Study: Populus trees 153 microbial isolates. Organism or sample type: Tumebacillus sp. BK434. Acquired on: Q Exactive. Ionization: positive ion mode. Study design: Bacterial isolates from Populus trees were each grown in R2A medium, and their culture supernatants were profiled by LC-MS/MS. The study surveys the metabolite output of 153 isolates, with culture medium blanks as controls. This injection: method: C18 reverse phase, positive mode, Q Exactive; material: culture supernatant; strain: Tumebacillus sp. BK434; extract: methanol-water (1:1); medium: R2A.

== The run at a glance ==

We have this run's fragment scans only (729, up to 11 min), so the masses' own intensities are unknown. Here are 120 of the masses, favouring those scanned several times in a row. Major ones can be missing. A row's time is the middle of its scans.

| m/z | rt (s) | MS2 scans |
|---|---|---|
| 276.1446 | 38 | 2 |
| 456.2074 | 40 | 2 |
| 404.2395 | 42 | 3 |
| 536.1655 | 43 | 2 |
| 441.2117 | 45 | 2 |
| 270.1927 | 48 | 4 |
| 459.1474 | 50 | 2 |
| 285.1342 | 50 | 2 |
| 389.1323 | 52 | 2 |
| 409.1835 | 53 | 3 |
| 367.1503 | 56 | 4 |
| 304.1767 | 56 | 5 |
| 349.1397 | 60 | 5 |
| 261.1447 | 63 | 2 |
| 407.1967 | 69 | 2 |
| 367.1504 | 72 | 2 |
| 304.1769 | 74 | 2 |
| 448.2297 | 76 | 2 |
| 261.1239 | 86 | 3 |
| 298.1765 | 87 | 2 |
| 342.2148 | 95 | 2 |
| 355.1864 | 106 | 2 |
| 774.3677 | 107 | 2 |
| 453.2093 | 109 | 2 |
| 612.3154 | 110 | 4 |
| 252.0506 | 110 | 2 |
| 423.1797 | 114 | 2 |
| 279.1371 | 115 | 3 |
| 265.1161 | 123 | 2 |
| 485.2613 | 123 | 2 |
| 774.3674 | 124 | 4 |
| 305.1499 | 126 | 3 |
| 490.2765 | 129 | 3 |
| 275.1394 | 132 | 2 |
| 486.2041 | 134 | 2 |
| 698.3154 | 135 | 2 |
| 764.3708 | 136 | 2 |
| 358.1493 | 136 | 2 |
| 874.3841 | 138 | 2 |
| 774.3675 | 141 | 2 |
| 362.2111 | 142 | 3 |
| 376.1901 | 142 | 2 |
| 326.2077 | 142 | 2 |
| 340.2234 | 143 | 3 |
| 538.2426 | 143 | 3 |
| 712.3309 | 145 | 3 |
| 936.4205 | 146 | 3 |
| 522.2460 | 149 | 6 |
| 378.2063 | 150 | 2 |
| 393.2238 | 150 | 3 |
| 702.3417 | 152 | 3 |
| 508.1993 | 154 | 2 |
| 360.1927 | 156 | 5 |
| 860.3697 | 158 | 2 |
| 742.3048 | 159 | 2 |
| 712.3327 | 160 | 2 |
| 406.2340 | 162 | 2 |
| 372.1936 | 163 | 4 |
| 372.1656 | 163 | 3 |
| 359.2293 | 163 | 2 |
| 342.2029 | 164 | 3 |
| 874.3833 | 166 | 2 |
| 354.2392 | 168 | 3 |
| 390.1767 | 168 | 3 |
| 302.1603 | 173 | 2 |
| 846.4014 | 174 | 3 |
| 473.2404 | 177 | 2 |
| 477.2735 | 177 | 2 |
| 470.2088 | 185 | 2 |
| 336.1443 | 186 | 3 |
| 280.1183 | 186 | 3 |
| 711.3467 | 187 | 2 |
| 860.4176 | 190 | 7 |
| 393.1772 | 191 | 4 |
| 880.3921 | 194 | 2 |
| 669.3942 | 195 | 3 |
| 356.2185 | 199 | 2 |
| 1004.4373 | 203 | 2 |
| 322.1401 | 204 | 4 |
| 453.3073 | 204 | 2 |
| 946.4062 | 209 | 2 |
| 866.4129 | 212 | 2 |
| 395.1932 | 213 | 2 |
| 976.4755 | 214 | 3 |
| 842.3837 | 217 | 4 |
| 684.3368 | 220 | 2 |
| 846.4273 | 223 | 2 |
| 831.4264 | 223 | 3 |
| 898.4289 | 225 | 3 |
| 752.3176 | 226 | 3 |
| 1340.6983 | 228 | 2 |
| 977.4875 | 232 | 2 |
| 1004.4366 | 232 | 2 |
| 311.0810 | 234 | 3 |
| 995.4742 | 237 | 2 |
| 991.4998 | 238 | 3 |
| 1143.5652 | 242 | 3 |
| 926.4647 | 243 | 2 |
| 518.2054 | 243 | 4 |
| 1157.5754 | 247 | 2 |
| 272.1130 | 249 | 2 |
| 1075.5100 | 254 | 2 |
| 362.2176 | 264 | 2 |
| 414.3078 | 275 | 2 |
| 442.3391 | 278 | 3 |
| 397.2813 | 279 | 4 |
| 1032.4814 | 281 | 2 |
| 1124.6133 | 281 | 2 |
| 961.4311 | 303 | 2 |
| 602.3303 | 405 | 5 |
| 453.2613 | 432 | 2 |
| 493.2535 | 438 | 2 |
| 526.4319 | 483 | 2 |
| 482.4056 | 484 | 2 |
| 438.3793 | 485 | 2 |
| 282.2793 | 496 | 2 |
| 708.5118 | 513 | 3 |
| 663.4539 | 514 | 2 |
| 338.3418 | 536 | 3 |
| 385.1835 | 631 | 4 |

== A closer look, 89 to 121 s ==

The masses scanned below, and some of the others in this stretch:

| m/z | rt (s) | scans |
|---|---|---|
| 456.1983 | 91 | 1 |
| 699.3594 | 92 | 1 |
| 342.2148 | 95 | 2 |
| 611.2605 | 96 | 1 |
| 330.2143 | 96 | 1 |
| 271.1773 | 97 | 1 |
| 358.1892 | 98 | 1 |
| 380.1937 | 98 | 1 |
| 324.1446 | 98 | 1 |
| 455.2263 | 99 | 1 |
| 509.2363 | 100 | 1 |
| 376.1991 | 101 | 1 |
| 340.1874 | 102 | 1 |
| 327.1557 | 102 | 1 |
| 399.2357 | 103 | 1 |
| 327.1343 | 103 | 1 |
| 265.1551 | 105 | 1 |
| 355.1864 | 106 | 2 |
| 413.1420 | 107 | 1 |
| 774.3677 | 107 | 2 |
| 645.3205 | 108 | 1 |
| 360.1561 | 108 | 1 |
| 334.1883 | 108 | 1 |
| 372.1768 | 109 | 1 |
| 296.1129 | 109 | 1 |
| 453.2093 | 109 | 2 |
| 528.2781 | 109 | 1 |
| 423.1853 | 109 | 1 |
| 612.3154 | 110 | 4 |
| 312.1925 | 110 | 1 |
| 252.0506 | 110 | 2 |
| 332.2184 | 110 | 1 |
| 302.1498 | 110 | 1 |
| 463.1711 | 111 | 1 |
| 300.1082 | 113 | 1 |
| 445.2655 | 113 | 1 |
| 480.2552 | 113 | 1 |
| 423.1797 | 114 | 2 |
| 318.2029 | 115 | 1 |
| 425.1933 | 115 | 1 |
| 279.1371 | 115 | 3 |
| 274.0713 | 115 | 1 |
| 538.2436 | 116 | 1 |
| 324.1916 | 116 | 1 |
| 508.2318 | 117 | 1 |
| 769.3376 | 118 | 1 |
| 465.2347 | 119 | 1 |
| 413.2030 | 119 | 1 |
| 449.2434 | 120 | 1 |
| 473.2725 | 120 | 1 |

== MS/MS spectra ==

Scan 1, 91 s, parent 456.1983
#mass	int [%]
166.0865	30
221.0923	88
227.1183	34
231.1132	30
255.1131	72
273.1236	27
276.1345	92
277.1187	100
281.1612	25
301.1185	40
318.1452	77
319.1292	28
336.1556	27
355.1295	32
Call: Losses from the precursor: C6H12O6 to 276.1345. No formula scored well. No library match.

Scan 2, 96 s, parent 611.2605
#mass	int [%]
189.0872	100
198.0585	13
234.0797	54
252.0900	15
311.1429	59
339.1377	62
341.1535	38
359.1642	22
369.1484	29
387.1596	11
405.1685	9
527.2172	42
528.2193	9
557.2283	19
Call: Losses from the precursor: 3 H2O to 557.2283. Candidate ion formulas, none certain: C32H39N2O10+, score 0.14. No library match.

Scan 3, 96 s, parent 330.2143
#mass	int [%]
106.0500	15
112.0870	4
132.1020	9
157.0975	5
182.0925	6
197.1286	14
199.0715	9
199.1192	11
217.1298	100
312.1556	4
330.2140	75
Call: Ion formula probably C14H28N5O4+.
Peaks: 106.0500 = C3H8NO3+; 112.0870 = C5H10N3+; 132.1020 = C6H14NO2+; 157.0975 = C7H13N2O2+; 182.0925 = C8H12N3O2+; 197.1286 = C10H17N2O2+; 199.0715 = C8H11N2O4+; 199.1192 = C8H15N4O2+; 217.1298 = C8H17N4O3+; 330.2140 = precursor

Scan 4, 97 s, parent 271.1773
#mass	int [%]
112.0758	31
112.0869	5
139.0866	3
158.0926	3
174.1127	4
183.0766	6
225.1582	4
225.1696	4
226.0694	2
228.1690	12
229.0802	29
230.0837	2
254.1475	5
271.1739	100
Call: By mass alone: 174.1127 C8H16NO3+, 158.0926 C6H12N3O2+, 139.0866 C7H11N2O+, 112.0869 C5H10N3+, 112.0758 C6H10NO+. No formula scored well. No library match.

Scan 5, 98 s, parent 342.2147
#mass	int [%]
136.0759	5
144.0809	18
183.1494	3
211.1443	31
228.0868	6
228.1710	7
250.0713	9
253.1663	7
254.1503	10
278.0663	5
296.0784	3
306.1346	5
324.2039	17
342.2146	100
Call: Ion formula probably C15H28N5O4+. A better scan would help confirm this.
Peaks: 136.0759 = C8H10NO+; 144.0809 = C10H10N+; 183.1494 = C10H19N2O+; 211.1443 = C11H19N2O2+; 228.1710 = C11H22N3O2+; 253.1663 = C12H21N4O2+ (C3H7NO2 lost); 254.1503 = C12H20N3O3+ (C3H8N2O lost); 324.2039 = C15H26N5O3+ (H2O lost); 342.2146 = precursor

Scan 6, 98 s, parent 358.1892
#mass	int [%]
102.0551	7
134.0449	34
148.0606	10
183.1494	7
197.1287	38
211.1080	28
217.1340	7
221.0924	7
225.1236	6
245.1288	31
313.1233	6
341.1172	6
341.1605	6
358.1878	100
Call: Ion formula probably C18H24N5O3+.
Peaks: 102.0551 = C4H8NO2+; 183.1494 = C10H19N2O+; 197.1287 = C10H17N2O2+; 211.1080 = C10H15N2O3+; 217.1340 = C13H17N2O+; 221.0924 = C11H13N2O3+; 225.1236 = C11H17N2O3+; 245.1288 = C14H17N2O2+; 341.1605 = C18H21N4O3+ (NH3 lost); 358.1878 = precursor

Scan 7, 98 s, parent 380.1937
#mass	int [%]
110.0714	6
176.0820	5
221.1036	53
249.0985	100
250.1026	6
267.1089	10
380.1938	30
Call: Ion C17H26N5O5+, likely [M+H]+ of C17H25N5O5; structure open. Likely class: Polypeptides.
Peaks: 110.0714 = C5H8N3+; 176.0820 = C9H10N3O+; 221.1036 = C10H13N4O2+; 249.0985 = C11H13N4O3+; 267.1089 = C11H15N4O4+; 380.1938 = precursor

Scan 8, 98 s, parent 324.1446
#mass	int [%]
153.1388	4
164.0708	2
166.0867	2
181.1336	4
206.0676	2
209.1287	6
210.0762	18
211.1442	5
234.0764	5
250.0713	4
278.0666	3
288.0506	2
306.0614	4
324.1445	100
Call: Ion formula probably C16H22NO6+. This spectrum alone may not be enough to confirm it.
Peaks: 164.0708 = C9H10NO2+; 166.0867 = C9H12NO2+; 210.0762 = C10H12NO4+; 234.0764 = C12H12NO4+ (C4H10O2 lost); 250.0713 = C12H12NO5+ (C4H10O lost); 324.1445 = precursor

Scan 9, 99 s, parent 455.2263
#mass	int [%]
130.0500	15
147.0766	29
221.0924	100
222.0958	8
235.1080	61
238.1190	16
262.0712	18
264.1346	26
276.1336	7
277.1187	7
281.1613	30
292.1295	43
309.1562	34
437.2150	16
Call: Losses from the precursor: H2O to 437.2150. By mass alone: 147.0766 C5H11N2O3+, 130.0500 C5H8NO3+. Candidate ion formulas, none certain: C19H31N6O7+, score 0.10. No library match.

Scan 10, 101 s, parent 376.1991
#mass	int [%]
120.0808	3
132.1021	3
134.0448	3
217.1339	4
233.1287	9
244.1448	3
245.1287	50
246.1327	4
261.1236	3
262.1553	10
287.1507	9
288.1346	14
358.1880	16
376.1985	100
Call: Ion C18H26N5O4+, likely [M+H]+ of C18H25N5O4; structure open.
Peaks: 120.0808 = C8H10N+; 132.1021 = C6H14NO2+; 134.0448 = C4H8NO4+; 217.1339 = C13H17N2O+; 233.1287 = C13H17N2O2+; 244.1448 = C14H18N3O+; 245.1287 = C14H17N2O2+; 261.1236 = C14H17N2O3+; 262.1553 = C14H20N3O2+; 287.1507 = C15H19N4O2+ (C3H7NO2 lost); 288.1346 = C15H18N3O3+ (C3H8N2O lost); 358.1880 = C18H24N5O3+ (H2O lost); 376.1985 = precursor

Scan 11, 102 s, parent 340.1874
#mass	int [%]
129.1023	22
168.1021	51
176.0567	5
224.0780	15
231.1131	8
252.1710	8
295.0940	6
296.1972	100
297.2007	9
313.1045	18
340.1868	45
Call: Losses from the precursor: CO2 to 296.1972. Candidate ion formulas, none certain: C16H26N3O5+, score 0.75. Top candidate: [M+H]+ of C16H25N3O5. If C16H26N3O5+: assigned product ions: 296.1972 C15H26N3O3+, 252.1710 C13H22N3O2+, 231.1131 C13H15N2O2+, 168.1021 C9H14NO2+, 129.1023 C6H13N2O+. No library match.

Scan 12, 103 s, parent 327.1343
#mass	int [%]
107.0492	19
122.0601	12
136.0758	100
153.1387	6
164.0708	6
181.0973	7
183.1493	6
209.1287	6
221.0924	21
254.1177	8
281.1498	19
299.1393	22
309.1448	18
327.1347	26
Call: [M+H]+ of C18H18N2O4; a weak lead is O=C1NC(Cc2ccc(O)cc2)C(=O)NC1Cc1ccc(O)cc1 or something close to it.
Peaks: 107.0492 = C7H7O+; 122.0601 = C7H8NO+; 136.0758 = C8H10NO+; 164.0708 = C9H10NO2+; 181.0973 = C9H13N2O2+; 221.0924 = C11H13N2O3+; 254.1177 = C16H16NO2+ (C2H3NO2 lost); 299.1393 = C17H19N2O3+ (CO lost); 327.1347 = precursor

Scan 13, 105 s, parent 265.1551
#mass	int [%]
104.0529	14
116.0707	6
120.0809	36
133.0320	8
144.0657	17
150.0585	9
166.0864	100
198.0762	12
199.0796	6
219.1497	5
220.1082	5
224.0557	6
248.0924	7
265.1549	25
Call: Ion C14H21N2O3+, likely [M+H]+ of C14H20N2O3; structure open. Likely class: Carboxylic acids and derivatives.
Structure candidates for C14H20N2O3 [M+H]+, most likely first: 2-(5-aminopentanoylamino)-3-phenylpropanoic acid, NCCCCC(=O)NC(Cc1ccccc1)C(=O)O 13%; something else 87%
Peaks: 116.0707 = C5H10NO2+; 120.0809 = C8H10N+; 144.0657 = C6H10NO3+; 166.0864 = C9H12NO2+ (C5H9NO lost); 219.1497 = C13H19N2O+ (CH2O2 lost); 265.1549 = precursor

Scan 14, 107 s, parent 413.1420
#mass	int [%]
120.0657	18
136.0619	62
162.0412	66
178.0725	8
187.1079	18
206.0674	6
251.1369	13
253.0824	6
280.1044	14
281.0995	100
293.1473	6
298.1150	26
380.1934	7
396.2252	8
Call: [M+H]+ of C15H20N6O8, probably N6-Threonylcarbamoyladenosine, CC(O)C(NC(=O)Nc1ncnc2c1ncn2C1OC(CO)C(O)C1O)C(=O)O. Likely class: Purine nucleosides.
Structure candidates for C15H20N6O8 [M+H]+, most likely first: N6-Threonylcarbamoyladenosine, CC(O)C(NC(=O)Nc1ncnc2c1ncn2C1OC(CO)C(O)C1O)C(=O)O 70%; something else 30%
Peaks: 120.0657 = C4H10NO3+ from *NC(C(=O)O)C(C)O; 136.0619 = C5H6N5+ protonated adenine; 162.0412 = C6H4N5O+; 178.0725 = C7H8N5O+; 187.1079 = C8H15N2O3+; 206.0674 = C8H8N5O2+; 253.0824 = C11H13N2O5+; 280.1044 = C11H14N5O4+; 281.0995 = C10H13N6O4+ from *n1cnc2c(NC(=O)NC(C(=O)O)C(C)O)ncnc21; 298.1150 = C11H16N5O5+

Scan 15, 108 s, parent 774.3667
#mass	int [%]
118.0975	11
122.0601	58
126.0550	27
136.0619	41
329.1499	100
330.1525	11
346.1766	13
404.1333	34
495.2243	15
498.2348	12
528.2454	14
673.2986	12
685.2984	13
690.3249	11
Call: By mass alone: 136.0619 C5H6N5+, 126.0550 C6H8NO2+, 122.0601 C7H8NO+, 118.0975 C4H12N3O+. Often a marker: 136.0619 (protonated adenine); isomers are possible. No formula scored well. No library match.

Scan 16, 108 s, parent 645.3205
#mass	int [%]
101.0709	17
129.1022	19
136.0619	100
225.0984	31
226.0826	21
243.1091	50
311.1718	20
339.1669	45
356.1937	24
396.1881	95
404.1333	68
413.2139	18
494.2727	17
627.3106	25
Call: Losses from the precursor: H2O to 627.3106. By mass alone: 136.0619 C5H6N5+, 129.1022 C6H13N2O+, 101.0709 C4H9N2O+. Often a marker: 136.0619 (protonated adenine); isomers are possible. No formula scored well. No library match.

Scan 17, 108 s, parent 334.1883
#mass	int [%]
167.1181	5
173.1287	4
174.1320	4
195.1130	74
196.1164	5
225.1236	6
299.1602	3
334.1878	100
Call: By mass alone: 173.1287 C8H17N2O2+, 167.1181 C9H15N2O+. No formula scored well. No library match.

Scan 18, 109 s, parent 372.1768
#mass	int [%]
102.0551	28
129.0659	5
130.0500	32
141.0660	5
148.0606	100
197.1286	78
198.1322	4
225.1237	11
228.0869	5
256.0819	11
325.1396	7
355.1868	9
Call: Ion C16H26N3O7+, likely [M+H]+ of C16H25N3O7; structure open. Likely class: Polypeptides.
Structure candidates for C16H25N3O7 [M+H]+, most likely first: CC(C)CC(NC(=O)C1CCC(=O)N1)C(=O)NC(CCC(=O)O)C(=O)O (in silico) 11%; CCC(C)C(NC(=O)C1CCC(=O)N1)C(=O)NC(CCC(=O)O)C(=O)O (in silico) 3%; something else 86%
Peaks: 102.0551 = C4H8NO2+; 129.0659 = C5H9N2O2+; 130.0500 = C5H8NO3+; 141.0660 = C6H9N2O2+; 148.0606 = C5H10NO4+; 197.1286 = C10H17N2O2+; 225.1237 = C11H17N2O3+; 228.0869 = C10H14NO5+; 256.0819 = C11H14NO6+; 325.1396 = C15H21N2O6+ (CH5NO lost)

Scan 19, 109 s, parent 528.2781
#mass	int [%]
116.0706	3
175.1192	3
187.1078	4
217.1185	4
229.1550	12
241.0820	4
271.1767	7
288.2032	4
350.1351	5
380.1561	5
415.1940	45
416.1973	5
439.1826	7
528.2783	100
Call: Ion C22H38N7O8+, likely [M+H]+ of C22H37N7O8; structure open.
Peaks: 116.0706 = C5H10NO2+; 175.1192 = C6H15N4O2+; 187.1078 = C8H15N2O3+; 217.1185 = C9H17N2O4+; 229.1550 = C11H21N2O3+; 241.0820 = C10H13N2O5+; 271.1767 = C12H23N4O3+; 288.2032 = C12H26N5O3+; 350.1351 = C16H20N3O6+; 380.1561 = C16H22N5O6+; 415.1940 = C16H27N6O7+; 439.1826 = C19H27N4O8+ (C3H11N3 lost); 528.2783 = precursor

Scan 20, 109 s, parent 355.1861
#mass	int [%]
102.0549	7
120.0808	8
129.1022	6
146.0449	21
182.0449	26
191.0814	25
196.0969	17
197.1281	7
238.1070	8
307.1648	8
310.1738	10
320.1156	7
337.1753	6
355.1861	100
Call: Ion formula probably C17H27N2O6+.
Peaks: 102.0549 = C4H8NO2+; 120.0808 = C8H10N+; 129.1022 = C6H13N2O+; 146.0449 = C5H8NO4+; 182.0449 = C8H8NO4+; 191.0814 = C10H11N2O2+; 196.0969 = C10H14NO3+; 197.1281 = C10H17N2O2+; 238.1070 = C12H16NO4+; 307.1648 = C16H23N2O4+ (CH4O2 lost); 337.1753 = C17H25N2O5+ (H2O lost); 355.1861 = precursor

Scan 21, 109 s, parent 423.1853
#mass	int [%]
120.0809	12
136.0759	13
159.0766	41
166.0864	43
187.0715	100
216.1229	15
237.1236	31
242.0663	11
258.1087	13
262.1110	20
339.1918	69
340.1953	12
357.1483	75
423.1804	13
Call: By mass alone: 159.0766 C6H11N2O3+, 136.0759 C8H10NO+, 120.0809 C8H10N+. No formula scored well. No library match.

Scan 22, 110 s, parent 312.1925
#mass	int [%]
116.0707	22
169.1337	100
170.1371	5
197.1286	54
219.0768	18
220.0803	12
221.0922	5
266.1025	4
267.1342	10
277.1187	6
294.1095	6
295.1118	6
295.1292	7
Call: [M+H]+ of C15H25N3O4; a weak lead is Pro-Val-Pro, CC(C)C(NC(=O)C1CCCN1)C(=O)N1CCCC1C(=O)O or something close to it. Likely class: Carboxylic acids and derivatives.
Structure candidates for C15H25N3O4 [M+H]+, most likely first: Pro-Val-Pro, CC(C)C(NC(=O)C1CCCN1)C(=O)N1CCCC1C(=O)O 28%; Val-pro-pro, CC(C)C(N)C(=O)N1CCCC1C(=O)N1CCCC1C(=O)O 11%; something else 61%
Peaks: 116.0707 = C5H10NO2+; 169.1337 = C9H17N2O+; 197.1286 = C10H17N2O2+; 267.1342 = C13H19N2O4+ (C2H7N lost)

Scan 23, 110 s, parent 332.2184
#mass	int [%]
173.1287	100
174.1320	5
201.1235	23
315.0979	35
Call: Ion C15H30N3O5+, likely [M+H]+ of C15H29N3O5; structure open.
Structure candidates for C15H29N3O5 [M+H]+, most likely first: Thr-Val-Leu, CC(C)CC(NC(=O)C(NC(=O)C(N)C(C)O)C(C)C)C(=O)O 21%; Thr-Val-Ile, CCC(C)C(NC(=O)C(NC(=O)C(N)C(C)O)C(C)C)C(=O)O 9%; something else 70%
Peaks: 173.1287 = C8H17N2O2+; 201.1235 = C9H17N2O3+

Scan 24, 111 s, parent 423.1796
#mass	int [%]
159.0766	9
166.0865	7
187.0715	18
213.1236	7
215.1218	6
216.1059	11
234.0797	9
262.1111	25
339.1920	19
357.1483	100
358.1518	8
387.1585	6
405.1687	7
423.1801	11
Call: Ion formula probably C17H31N2O8S+. This ion alone may not settle the call.
Peaks: 159.0766 = C6H11N2O3+; 166.0865 = C9H12NO2+; 187.0715 = C7H11N2O4+; 213.1236 = C10H17N2O3+; 215.1218 = C10H19N2OS+; 216.1059 = C10H18NO2S+; 234.0797 = C9H16NO4S+; 262.1111 = C11H20NO4S+; 339.1920 = C17H27N2O5+; 357.1483 = C16H25N2O5S+; 387.1585 = C17H27N2O6S+ (2 H2O lost); 405.1687 = C17H29N2O7S+ (H2O lost); 423.1801 = precursor

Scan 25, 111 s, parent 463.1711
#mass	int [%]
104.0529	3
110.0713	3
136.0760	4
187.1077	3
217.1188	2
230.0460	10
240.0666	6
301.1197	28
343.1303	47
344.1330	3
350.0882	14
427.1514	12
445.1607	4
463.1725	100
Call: Ion formula probably C17H32N2NaO9S+. This ion alone may not settle the call.
Peaks: 104.0529 = C4H10NS+; 136.0760 = C8H10NO+; 187.1077 = C8H15N2O3+; 217.1188 = C9H17N2O4+; 230.0460 = C7H13NNaO4S+; 301.1197 = C11H22N2NaO4S+; 343.1303 = C13H24N2NaO5S+; 350.0882 = C11H21NNaO8S+; 445.1607 = C17H30N2NaO8S+ (H2O lost); 463.1725 = precursor

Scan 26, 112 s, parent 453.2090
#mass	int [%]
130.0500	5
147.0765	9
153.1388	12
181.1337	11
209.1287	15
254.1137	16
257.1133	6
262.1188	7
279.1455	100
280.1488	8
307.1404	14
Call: By mass alone: 153.1388 C9H17N2+, 147.0765 C5H11N2O3+. Candidate ion formulas, none certain: C19H29N6O7+, score 0.30. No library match.

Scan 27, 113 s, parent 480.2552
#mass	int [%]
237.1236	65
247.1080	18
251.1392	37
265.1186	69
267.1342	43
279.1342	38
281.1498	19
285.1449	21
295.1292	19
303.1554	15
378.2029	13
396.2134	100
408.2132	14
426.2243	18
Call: Losses from the precursor: 3 H2O to 426.2243. No formula scored well. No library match.

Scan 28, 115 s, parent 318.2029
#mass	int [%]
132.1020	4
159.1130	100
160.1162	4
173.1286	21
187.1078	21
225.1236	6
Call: Ion C14H28N3O5+, likely [M+H]+ of C14H27N3O5; structure open. Likely class: Carboxylic acids and derivatives.
Structure candidates for C14H27N3O5 [M+H]+, most likely first: Ser-Val-Leu, CC(C)CC(NC(=O)C(NC(=O)C(N)CO)C(C)C)C(=O)O 25%; Ser-Val-Ile, CCC(C)C(NC(=O)C(NC(=O)C(N)CO)C(C)C)C(=O)O 12%; something else 63%
Peaks: 132.1020 = C6H14NO2+; 159.1130 = C7H15N2O2+; 173.1286 = C8H17N2O2+; 187.1078 = C8H15N2O3+; 225.1236 = C11H17N2O3+

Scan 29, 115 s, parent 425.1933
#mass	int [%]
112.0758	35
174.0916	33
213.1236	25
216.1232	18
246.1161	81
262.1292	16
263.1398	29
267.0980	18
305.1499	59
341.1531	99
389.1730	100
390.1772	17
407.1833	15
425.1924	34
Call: Ion C20H29N2O8+, likely [M+H]+ of C20H28N2O8; structure open. A better scan would help confirm this.
Structure candidates for C20H28N2O8 [M+H]+, most likely first: O=C(O)C(Cc1ccccc1)NC(=O)C1CCCN1CC(=O)C(O)C(O)C(O)CO (in silico) 5%; O=C(O)C(Cc1ccccc1)NC(=O)C1CCCN1CC1(O)OC(CO)C(O)C1O (in silico) 5%; something else 90%
Peaks: 112.0758 = C6H10NO+; 174.0916 = C11H12NO+; 213.1236 = C10H17N2O3+; 216.1232 = C10H18NO4+; 246.1161 = C17H14N2+•; 262.1292 = C11H20NO6+; 263.1398 = C14H19N2O3+; 267.0980 = C12H15N2O5+; 305.1499 = C16H21N2O4+; 425.1924 = precursor

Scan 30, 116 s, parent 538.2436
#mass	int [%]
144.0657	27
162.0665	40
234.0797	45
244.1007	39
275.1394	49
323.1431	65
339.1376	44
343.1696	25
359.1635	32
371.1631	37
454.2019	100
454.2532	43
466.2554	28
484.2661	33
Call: By mass alone: 144.0657 C6H10NO3+. No formula scored well. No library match.

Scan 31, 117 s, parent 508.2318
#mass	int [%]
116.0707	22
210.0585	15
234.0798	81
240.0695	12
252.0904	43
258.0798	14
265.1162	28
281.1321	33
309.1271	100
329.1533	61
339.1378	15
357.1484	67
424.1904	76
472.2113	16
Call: Losses from the precursor: 2 H2O to 472.2113. By mass alone: 116.0707 C5H10NO2+. No formula scored well. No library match.

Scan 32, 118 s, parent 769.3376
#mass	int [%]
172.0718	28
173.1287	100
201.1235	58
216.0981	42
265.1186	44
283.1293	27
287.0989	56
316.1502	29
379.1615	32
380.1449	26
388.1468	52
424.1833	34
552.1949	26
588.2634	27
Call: By mass alone: 173.1287 C8H17N2O2+, 172.0718 C6H10N3O3+. No formula scored well. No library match.

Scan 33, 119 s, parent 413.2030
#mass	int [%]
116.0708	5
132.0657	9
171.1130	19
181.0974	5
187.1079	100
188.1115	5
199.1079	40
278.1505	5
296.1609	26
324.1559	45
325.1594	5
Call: Ion C18H29N4O7+, likely [M+H]+ of C18H28N4O7; structure open.
Peaks: 116.0708 = C5H10NO2+; 132.0657 = C5H10NO3+; 171.1130 = C8H15N2O2+; 181.0974 = C9H13N2O2+; 187.1079 = C8H15N2O3+; 199.1079 = C9H15N2O3+; 278.1505 = C14H20N3O3+; 296.1609 = C14H22N3O4+; 324.1559 = C15H22N3O5+ (C3H7NO2 lost)

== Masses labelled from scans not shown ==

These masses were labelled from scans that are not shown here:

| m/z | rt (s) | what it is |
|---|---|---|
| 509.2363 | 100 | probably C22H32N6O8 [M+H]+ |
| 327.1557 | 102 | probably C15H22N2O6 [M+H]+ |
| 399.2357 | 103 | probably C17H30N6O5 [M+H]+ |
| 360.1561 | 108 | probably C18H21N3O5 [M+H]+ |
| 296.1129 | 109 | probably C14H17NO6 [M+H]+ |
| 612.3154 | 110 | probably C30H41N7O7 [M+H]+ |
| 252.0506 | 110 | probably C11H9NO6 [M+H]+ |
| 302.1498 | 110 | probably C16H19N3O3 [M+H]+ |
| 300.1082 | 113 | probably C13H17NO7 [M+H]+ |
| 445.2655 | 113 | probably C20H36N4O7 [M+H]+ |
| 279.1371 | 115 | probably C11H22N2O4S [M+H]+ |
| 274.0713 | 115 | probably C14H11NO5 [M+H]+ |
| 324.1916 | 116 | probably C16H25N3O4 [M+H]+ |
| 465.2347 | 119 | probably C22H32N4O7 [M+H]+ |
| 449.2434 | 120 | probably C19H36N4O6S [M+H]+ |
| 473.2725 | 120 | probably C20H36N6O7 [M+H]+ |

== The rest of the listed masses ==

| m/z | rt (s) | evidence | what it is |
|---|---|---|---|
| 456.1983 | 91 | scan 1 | unassigned |
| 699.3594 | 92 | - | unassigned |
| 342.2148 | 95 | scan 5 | tentatively C15H28N5O4+ |
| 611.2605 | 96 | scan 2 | unassigned |
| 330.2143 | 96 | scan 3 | tentatively C14H28N5O4+ |
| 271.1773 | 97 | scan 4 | unassigned |
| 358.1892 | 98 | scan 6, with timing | probably [M+H-H2O]+ of the molecule that gives 376.1991 (C18H25N5O4) |
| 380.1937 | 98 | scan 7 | probably C17H25N5O5 [M+H]+ |
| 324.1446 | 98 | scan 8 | tentatively C16H22NO6+ |
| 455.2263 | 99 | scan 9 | unassigned |
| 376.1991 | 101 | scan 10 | probably C18H25N5O4 [M+H]+ |
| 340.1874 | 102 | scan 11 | unassigned |
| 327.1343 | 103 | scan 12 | tentatively O=C1NC(Cc2ccc(O)cc2)C(=O)NC1Cc1ccc(O)cc1 or an isomer, C18H18N2O4 [M+H]+ |
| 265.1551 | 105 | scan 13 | probably C14H20N2O3 [M+H]+ |
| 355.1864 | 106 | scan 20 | tentatively C17H27N2O6+ |
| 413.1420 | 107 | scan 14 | likely N6-Threonylcarbamoyladenosine, C15H20N6O8 [M+H]+ |
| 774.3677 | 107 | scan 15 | unassigned |
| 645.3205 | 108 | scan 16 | unassigned |
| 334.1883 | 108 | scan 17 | unassigned |
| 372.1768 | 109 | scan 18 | probably C16H25N3O7 [M+H]+ |
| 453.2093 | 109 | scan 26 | unassigned |
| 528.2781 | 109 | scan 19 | probably C22H37N7O8 [M+H]+ |
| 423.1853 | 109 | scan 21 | unassigned |
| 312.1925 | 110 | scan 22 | tentatively Pro-Val-Pro or an isomer, C15H25N3O4 [M+H]+ |
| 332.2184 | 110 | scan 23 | probably C15H29N3O5 [M+H]+ |
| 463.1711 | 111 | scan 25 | tentatively C17H32N2NaO9S+ |
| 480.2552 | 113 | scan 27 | unassigned |
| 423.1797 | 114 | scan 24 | tentatively C17H31N2O8S+ |
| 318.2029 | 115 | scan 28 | probably C14H27N3O5 [M+H]+ |
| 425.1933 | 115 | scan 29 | probably C20H28N2O8 [M+H]+ |
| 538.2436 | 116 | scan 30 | unassigned |
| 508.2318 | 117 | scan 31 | unassigned |
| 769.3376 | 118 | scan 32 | unassigned |
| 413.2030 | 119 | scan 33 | probably C18H28N4O7 [M+H]+ |

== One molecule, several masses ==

- At 101 s, 2 masses probably come from one molecule, C18H25N5O4: 376.1991 [M+H]+ and 358.1892 [M+H-H2O]+.